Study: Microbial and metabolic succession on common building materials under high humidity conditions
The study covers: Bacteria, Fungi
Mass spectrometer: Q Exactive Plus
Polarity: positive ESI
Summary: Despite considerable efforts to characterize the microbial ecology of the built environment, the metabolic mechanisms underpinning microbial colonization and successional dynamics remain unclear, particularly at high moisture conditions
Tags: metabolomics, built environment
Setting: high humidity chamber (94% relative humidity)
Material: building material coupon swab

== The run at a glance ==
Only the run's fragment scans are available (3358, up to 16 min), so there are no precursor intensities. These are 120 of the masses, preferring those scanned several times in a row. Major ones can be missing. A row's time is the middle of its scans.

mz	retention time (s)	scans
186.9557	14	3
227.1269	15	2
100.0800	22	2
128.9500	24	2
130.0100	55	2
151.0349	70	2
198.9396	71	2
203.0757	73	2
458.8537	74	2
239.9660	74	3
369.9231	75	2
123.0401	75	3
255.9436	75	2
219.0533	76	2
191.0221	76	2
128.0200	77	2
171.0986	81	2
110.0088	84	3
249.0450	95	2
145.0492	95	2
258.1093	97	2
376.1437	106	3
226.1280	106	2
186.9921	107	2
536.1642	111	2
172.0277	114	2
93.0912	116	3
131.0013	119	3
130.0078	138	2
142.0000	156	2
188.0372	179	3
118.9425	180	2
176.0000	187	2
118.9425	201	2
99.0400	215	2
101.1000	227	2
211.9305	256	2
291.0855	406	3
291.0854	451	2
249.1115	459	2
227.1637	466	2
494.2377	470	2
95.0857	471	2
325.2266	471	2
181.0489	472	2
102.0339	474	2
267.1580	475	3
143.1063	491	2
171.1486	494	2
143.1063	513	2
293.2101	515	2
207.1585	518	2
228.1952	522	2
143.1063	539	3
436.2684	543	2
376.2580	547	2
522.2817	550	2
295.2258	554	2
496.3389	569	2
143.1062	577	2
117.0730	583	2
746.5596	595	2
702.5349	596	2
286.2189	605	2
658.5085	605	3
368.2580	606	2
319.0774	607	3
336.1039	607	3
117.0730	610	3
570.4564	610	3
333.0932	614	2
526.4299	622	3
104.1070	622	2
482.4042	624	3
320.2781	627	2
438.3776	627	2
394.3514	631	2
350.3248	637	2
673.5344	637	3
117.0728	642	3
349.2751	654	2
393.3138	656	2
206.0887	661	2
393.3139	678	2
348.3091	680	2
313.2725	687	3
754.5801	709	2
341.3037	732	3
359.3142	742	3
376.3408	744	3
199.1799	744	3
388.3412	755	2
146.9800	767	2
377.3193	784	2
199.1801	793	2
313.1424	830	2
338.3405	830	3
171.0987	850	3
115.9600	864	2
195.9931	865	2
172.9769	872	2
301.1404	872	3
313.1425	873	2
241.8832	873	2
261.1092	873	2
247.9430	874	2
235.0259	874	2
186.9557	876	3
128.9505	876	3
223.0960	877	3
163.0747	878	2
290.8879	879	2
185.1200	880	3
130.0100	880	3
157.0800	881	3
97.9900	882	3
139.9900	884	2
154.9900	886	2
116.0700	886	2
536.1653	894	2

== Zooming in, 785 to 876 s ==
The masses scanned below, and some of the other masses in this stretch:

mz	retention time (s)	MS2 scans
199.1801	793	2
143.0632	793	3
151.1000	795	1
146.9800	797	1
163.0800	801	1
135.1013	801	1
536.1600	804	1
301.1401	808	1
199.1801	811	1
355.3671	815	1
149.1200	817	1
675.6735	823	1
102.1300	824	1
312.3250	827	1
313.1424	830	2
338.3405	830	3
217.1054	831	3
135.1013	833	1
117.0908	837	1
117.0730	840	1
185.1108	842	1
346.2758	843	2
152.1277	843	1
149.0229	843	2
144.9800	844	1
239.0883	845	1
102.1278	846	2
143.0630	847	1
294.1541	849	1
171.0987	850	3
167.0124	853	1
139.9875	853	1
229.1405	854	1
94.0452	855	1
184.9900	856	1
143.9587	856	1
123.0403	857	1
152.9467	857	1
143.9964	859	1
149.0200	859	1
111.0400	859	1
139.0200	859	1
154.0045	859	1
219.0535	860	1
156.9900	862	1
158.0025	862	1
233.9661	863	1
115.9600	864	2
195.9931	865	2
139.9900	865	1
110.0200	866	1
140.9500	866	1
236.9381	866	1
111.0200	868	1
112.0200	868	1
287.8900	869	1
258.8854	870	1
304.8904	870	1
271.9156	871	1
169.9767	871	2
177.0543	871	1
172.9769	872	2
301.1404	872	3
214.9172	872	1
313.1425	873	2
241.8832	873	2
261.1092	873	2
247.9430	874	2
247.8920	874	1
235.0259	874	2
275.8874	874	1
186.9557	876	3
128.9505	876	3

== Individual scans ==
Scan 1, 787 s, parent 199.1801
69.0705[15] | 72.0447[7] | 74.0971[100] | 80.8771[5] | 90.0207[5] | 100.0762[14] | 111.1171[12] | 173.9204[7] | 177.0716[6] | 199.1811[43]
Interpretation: Tentative composition C11H23N2O+. (p = 0.81).
Peak formulas, by exact mass:
199.1811 = precursor
111.1171 = C8H15+ (loss of C3H8N2O)
100.0762 = C5H10NO+ (loss of C6H13N)
74.0971 = C4H12N+
72.0447 = C3H6NO+
69.0705 = C5H9+
Candidates for C11H22N2O [M+H]+, with the chance of each:
N-(2,2,6,6-tetramethylpiperidin-4-yl)acetamide, CC(=O)NC1CC(C)(C)NC(C)(C)C1, p=14%
3-cyclohexyl-1,1-diethylurea, CCN(CC)C(=O)NC1CCCCC1, p=5%
something else, p=81%

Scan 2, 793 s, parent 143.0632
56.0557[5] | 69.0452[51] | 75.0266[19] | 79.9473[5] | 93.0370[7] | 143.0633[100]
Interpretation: Ion C6H11N2S+, likely [M+H]+ of C6H10N2S; structure open. A better scan would help confirm this. (p = 0.83).
Peak formulas, by exact mass:
143.0633 = precursor
75.0266 = C3H7S+ (loss of C3H4N2)
69.0452 = C3H5N2+ (loss of C3H6S)
Candidates for C6H10N2S [M+H]+, with the chance of each:
3-imidazol-1-ylpropane-1-thiol, SCCCn1ccnc1, p=21%
1-imidazol-1-ylpropane-2-thiol, CC(S)Cn1ccnc1, p=6%
2-pyrazol-1-ylpropane-2-thiol, CC(C)(S)n1cccn1, p=5%
something else, p=68%

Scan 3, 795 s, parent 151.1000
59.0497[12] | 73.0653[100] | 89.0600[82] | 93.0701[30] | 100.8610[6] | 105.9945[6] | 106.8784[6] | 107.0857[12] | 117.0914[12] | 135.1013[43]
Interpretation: Fragments with one fitting formula: 107.0857 C8H11+, 93.0701 C7H9+.

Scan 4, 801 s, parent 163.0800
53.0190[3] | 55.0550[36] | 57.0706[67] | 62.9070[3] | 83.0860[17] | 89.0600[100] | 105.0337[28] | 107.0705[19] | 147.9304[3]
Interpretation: Fragments with one fitting formula: 89.0600 C4H9O2+, 83.0860 C6H11+, 57.0706 C4H9+, 55.0550 C4H7+. Possible markers: 89.0600 (polyethylene glycol unit).

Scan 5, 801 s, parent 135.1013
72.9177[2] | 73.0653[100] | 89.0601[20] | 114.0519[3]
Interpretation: Tentatively 2-(2-Ethoxyethoxy)ethanol, CCOCCOCCO or a related isomer (C6H14O3, [M+H]+). (p = 0.52).
Peak formulas, by exact mass:
89.0601 = C4H9O2+ (loss of C2H6O)
73.0653 = C4H9O+ (loss of C2H6O2)
Candidates for C6H14O3 [M+H]+, with the chance of each:
2-(2-Ethoxyethoxy)ethanol, CCOCCOCCO, p=48%
something else, p=52%

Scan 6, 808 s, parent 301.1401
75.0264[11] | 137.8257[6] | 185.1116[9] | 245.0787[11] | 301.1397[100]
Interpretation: Tentative composition C16H22NaO4+.

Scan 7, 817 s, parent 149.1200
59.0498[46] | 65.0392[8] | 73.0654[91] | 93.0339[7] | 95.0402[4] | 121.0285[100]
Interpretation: Unknown.

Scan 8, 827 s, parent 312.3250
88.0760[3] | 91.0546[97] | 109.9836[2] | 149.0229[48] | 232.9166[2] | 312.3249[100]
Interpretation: Tentative composition C20H42NO+.

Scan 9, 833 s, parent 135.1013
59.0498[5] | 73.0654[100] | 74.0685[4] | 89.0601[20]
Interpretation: Likely 2-(2-Ethoxyethoxy)ethanol, CCOCCOCCO (C6H14O3, [M+H]+). (p = 0.80).
Peak formulas, by exact mass:
89.0601 = C4H9O2+ (loss of C2H6O)
73.0654 = C4H9O+ (*CCOCC)
59.0498 = C3H7O+ (loss of C3H8O2)
Candidates for C6H14O3 [M+H]+, with the chance of each:
2-(2-Ethoxyethoxy)ethanol, CCOCCOCCO, p=80%
something else, p=20%

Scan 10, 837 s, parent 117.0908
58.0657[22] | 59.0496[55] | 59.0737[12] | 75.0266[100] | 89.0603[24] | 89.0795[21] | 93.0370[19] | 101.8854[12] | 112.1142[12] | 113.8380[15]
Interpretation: Composition C6H13O2+; not identified further. A better scan would help confirm this. Much of the strong signal is not assigned to this ion.

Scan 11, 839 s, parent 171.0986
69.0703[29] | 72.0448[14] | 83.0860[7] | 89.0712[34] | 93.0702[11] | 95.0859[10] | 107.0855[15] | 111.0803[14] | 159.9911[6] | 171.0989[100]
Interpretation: Unknown.

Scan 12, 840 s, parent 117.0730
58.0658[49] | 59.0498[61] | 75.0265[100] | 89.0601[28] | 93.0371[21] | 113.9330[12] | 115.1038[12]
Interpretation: Tentative composition C6H13S+. Much of the strong signal is not assigned to this ion.

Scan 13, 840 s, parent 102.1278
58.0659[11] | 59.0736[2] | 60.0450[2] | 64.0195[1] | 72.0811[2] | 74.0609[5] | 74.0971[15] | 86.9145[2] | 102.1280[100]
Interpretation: Ion C6H16N+, likely [M+H]+ of C6H15N; structure open. (p = 0.88).
Peak formulas, by exact mass:
102.1280 = precursor
74.0971 = C4H12N+ (loss of C2H4)
72.0811 = C4H10N+ (loss of C2H6)
58.0659 = C3H8N+ (loss of C3H8)
Candidates for C6H15N [M+H]+, with the chance of each:
Triethylamine, CCN(CC)CC, p=43%
something else, p=57%

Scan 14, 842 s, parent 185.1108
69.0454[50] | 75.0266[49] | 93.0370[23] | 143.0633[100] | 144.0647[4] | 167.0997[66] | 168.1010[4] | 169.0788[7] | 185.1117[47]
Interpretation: Mass differences fit H2O to 167.0997, C3H6 to 143.0633. Fragments with one fitting formula: 69.0454 C3H5N2+.

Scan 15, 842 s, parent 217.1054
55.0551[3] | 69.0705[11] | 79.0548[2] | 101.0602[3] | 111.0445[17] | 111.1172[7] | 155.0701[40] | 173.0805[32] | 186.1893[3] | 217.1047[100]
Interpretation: Tentative formulas, best first: C10H17O5+ 0.54. Top candidate: [M+H]+ of C10H16O5. If C10H17O5+: assigned product ions: 173.0805 C8H13O4+, 155.0701 C8H11O3+, 111.1172 C8H15+, 111.0445 C6H7O2+, 101.0602 C5H9O2+, 79.0548 C6H7+, 69.0705 C5H9+, 55.0551 C4H7+.

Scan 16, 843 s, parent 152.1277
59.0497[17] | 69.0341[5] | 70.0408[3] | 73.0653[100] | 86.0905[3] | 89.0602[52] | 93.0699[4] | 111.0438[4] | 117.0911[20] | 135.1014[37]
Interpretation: Likely 2-(2-Ethoxyethoxy)ethanol, CCOCCOCCO (C6H14O3, [M+NH4]+). (p = 0.81).
Peak formulas, by exact mass:
135.1014 = C6H15O3+ (loss of NH3)
117.0911 = C6H13O2+ (loss of H2O + NH3)
89.0602 = C4H9O2+
73.0653 = C4H9O+ (*CCOCC)
69.0341 = C4H5O+
59.0497 = C3H7O+
Candidates for C6H14O3 [M+NH4]+, with the chance of each:
2-(2-Ethoxyethoxy)ethanol, CCOCCOCCO, p=81%
something else, p=19%

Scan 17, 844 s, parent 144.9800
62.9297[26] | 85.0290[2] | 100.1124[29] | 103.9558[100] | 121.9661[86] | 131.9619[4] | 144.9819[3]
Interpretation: Likely inorganic or metal-containing ion. (p = 0.80)

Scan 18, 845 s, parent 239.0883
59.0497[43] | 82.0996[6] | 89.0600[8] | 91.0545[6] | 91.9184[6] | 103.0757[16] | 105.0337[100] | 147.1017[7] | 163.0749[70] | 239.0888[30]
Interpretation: Tentatively Lactone G (AA-DEG), O=C1CCCCC(=O)OCCOCCO1 (C10H16O5, [M+Na]+). Another ion of the same compound would help confirm this. (p = 0.62).
Peak formulas, by exact mass:
239.0888 = precursor
163.0749 = C10H11O2+
147.1017 = C7H15O3+ (loss of C3HNaO2)
105.0337 = C7H5O+
103.0757 = C5H11O2+
91.0545 = C7H7+
89.0600 = C4H9O2+
59.0497 = C3H7O+

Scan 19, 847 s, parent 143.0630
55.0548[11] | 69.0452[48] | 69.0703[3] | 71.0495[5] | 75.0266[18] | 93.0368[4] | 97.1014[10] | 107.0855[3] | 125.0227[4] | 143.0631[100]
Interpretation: Ion C6H11N2S+, likely [M+H]+ of C6H10N2S; structure open. A better scan would help confirm this. (p = 0.78).
Peak formulas, by exact mass:
143.0631 = precursor
75.0266 = C3H7S+ (loss of C3H4N2)
69.0703 = C5H9+ (loss of CH2N2S)
69.0452 = C3H5N2+ (loss of C3H6S)
55.0548 = C4H7+ (loss of C2H4N2S)
Candidates for C6H10N2S [M+H]+, with the chance of each:
3-imidazol-1-ylpropane-1-thiol, SCCCn1ccnc1, p=39%
something else, p=61%

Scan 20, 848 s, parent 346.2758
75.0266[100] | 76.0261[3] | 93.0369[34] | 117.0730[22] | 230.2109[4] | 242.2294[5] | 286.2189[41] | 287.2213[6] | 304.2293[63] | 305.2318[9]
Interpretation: Mass differences fit C3H6 to 304.2293. Tentative formulas, best first: C19H40NO2S+ 0.14.

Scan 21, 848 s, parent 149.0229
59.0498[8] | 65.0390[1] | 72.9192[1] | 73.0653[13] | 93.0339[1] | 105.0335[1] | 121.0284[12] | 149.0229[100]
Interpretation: Composition C8H5O3+; not identified further. A better scan would help confirm this.

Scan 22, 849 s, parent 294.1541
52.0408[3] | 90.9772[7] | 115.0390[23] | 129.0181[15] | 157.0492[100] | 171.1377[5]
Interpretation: Likely Triethyl citrate, CCOC(=O)CC(O)(CC(=O)OCC)C(=O)OCC (C12H20O7, [M+NH4]+). (p = 0.87). Class: Carboxylic acids and derivatives.
Peak formulas, by exact mass:
171.1377 = C10H19O2+
157.0492 = C7H9O4+
129.0181 = C5H5O4+
115.0390 = C5H7O3+
Candidates for C12H20O7 [M+NH4]+, with the chance of each:
Triethyl citrate, CCOC(=O)CC(O)(CC(=O)OCC)C(=O)OCC, p=87%
something else, p=13%

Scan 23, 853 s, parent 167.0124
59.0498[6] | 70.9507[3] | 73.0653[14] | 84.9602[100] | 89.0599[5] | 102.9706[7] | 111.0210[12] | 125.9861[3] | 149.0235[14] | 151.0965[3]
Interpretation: Likely inorganic or metal-containing ion. (p = 0.80)

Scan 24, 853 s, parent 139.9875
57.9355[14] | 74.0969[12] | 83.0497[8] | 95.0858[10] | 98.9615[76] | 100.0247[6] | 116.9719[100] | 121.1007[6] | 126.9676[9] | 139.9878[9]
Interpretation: Likely inorganic or metal-containing ion. (p = 0.80)

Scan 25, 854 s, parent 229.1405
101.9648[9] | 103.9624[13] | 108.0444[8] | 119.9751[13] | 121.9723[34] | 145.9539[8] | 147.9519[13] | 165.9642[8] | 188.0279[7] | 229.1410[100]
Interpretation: Likely inorganic or metal-containing ion. A better scan would help confirm this. (p = 0.78)

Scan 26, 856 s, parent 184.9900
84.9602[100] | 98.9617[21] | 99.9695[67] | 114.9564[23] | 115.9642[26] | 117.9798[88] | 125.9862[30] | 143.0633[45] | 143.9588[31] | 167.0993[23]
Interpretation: Likely inorganic or metal-containing ion. (p = 0.80)

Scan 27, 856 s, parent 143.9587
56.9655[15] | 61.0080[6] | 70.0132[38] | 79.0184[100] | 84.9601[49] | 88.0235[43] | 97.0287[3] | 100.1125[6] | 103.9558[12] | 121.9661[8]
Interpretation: Likely inorganic or metal-containing ion. A better scan would help confirm this. (p = 0.76)

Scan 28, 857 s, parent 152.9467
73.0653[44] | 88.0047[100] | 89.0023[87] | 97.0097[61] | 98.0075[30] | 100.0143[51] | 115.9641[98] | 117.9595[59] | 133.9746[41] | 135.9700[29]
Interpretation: Not annotated.

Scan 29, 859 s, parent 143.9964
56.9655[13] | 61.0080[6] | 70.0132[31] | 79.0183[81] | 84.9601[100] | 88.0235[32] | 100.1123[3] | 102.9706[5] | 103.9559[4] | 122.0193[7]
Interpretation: Likely inorganic or metal-containing ion. A better scan would help confirm this. (p = 0.78)

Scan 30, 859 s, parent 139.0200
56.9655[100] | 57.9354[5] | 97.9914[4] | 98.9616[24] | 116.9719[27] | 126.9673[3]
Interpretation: Likely inorganic or metal-containing ion. (p = 0.80)

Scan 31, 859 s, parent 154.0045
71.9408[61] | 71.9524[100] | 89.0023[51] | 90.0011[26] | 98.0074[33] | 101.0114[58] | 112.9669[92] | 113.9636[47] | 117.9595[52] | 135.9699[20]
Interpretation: No confident match or formula.

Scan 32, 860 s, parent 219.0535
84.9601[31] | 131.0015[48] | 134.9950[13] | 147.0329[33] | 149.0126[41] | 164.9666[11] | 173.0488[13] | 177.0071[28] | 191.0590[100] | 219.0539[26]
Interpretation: Probably not a sample metabolite as such: calcium adduct ion, CaC7H15O5+. (p = 0.91)

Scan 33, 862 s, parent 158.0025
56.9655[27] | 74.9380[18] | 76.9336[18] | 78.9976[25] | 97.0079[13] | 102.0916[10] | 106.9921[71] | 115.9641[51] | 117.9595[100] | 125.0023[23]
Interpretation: Likely inorganic or metal-containing ion. A better scan would help confirm this. (p = 0.78)

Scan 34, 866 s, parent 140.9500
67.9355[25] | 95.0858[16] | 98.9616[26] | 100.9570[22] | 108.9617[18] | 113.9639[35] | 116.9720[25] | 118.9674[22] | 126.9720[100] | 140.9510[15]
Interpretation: Likely inorganic or metal-containing ion. (p = 0.80)

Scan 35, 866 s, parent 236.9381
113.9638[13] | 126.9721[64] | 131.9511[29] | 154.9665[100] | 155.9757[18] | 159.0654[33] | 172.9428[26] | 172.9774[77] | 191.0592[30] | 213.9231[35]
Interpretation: Likely inorganic or metal-containing ion. (p = 0.80)

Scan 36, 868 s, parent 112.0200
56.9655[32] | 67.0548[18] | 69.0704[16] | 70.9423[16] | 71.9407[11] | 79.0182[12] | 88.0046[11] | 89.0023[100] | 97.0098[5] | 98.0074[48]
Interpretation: Unassigned.

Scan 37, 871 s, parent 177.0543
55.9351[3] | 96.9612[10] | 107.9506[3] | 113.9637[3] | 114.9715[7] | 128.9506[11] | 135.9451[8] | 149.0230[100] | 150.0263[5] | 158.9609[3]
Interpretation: Tentatively Monoethyl phthalate, CCOC(=O)c1ccccc1C(=O)O (C10H10O4, [M+H-H2O]+). (p = 0.52).
Peak formulas, by exact mass:
149.0230 = C8H5O3+ (loss of C2H4)
Candidates for C10H10O4 [M+H-H2O]+, with the chance of each:
Monoethyl phthalate, CCOC(=O)c1ccccc1C(=O)O, p=52%
something else, p=48%

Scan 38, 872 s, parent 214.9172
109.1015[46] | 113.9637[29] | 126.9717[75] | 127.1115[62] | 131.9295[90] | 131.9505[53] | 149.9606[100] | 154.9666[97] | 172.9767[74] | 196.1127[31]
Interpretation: Likely inorganic or metal-containing ion. (p = 0.80)

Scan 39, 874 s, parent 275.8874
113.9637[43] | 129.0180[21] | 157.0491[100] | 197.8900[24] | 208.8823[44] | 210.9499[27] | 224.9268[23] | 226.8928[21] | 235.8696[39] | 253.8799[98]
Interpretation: Likely inorganic or metal-containing ion. (p = 0.80)

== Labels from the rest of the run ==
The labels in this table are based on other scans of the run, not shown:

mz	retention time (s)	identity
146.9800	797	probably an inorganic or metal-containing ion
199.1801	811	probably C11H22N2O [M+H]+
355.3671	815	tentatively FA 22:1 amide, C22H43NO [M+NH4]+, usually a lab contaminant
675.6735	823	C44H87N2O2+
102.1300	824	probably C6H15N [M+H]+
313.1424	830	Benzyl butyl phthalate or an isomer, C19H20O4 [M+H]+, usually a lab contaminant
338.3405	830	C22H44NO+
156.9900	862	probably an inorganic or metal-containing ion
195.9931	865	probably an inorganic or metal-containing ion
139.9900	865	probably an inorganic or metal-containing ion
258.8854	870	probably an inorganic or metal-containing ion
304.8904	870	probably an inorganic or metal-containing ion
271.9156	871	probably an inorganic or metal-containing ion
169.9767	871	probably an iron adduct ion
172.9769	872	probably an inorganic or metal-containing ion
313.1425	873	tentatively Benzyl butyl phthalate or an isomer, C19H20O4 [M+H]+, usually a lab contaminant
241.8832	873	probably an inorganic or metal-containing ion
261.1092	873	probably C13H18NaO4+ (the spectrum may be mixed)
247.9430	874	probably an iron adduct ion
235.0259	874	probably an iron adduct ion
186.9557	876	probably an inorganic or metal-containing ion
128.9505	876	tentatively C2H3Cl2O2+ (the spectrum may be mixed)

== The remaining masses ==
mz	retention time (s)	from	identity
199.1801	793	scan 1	tentatively C11H23N2O+
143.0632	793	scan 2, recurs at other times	probably C6H10N2S [M+H]+ (perhaps background, or a peak's tail)
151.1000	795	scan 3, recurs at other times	unlabelled (perhaps background, or a peak's tail)
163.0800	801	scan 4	unlabelled
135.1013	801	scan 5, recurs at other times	tentatively 2-(2-Ethoxyethoxy)ethanol or an isomer, C6H14O3 [M+H]+, usually a lab contaminant (perhaps background, or a peak's tail)
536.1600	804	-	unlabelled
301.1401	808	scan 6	tentatively C16H22NaO4+
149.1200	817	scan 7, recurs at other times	unlabelled (perhaps background, or a peak's tail)
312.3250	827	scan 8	tentatively C20H42NO+
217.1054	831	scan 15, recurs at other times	unlabelled (perhaps background, or a peak's tail)
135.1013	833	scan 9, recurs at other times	likely 2-(2-Ethoxyethoxy)ethanol, C6H14O3 [M+H]+, usually a lab contaminant (perhaps background, or a peak's tail)
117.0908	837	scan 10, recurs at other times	probably C6H13O2+ (the spectrum may be mixed) (perhaps background, or a peak's tail)
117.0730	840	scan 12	tentatively C6H13S+ (the spectrum may be mixed)
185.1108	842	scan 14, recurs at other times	unlabelled (perhaps background, or a peak's tail)
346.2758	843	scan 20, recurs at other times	unlabelled (perhaps background, or a peak's tail)
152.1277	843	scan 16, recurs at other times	likely 2-(2-Ethoxyethoxy)ethanol, C6H14O3 [M+NH4]+, usually a lab contaminant (perhaps background, or a peak's tail)
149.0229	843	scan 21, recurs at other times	probably C8H5O3+ (perhaps background, or a peak's tail)
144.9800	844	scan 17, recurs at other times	probably an inorganic or metal-containing ion (perhaps background, or a peak's tail)
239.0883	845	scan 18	tentatively Lactone G (AA-DEG), C10H16O5 [M+Na]+, usually a lab contaminant
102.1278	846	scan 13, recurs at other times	probably C6H15N [M+H]+ (perhaps background, or a peak's tail)
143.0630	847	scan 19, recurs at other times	probably C6H10N2S [M+H]+ (perhaps background, or a peak's tail)
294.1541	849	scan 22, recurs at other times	likely Triethyl citrate, C12H20O7 [M+NH4]+, usually a lab contaminant (perhaps background, or a peak's tail)
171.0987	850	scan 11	unlabelled
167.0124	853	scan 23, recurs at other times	probably an inorganic or metal-containing ion (perhaps background, or a peak's tail)
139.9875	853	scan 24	probably an inorganic or metal-containing ion
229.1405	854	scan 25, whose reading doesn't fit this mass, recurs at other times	unlabelled (perhaps background, or a peak's tail)
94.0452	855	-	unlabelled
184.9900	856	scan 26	probably an inorganic or metal-containing ion
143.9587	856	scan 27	probably an inorganic or metal-containing ion
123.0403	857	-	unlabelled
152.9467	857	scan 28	unlabelled
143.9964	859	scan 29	probably an inorganic or metal-containing ion
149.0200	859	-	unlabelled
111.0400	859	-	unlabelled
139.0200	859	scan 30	probably an inorganic or metal-containing ion
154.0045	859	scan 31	unlabelled
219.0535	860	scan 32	probably a calcium adduct ion
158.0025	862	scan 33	probably an inorganic or metal-containing ion
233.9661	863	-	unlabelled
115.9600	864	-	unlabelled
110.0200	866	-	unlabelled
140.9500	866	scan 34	probably an inorganic or metal-containing ion
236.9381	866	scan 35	probably an inorganic or metal-containing ion
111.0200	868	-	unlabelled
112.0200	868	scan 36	unlabelled
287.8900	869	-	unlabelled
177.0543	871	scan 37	tentatively Monoethyl phthalate, C10H10O4 [M+H-H2O]+, usually a lab contaminant
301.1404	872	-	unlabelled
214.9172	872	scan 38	probably an inorganic or metal-containing ion
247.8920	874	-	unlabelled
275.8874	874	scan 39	probably an inorganic or metal-containing ion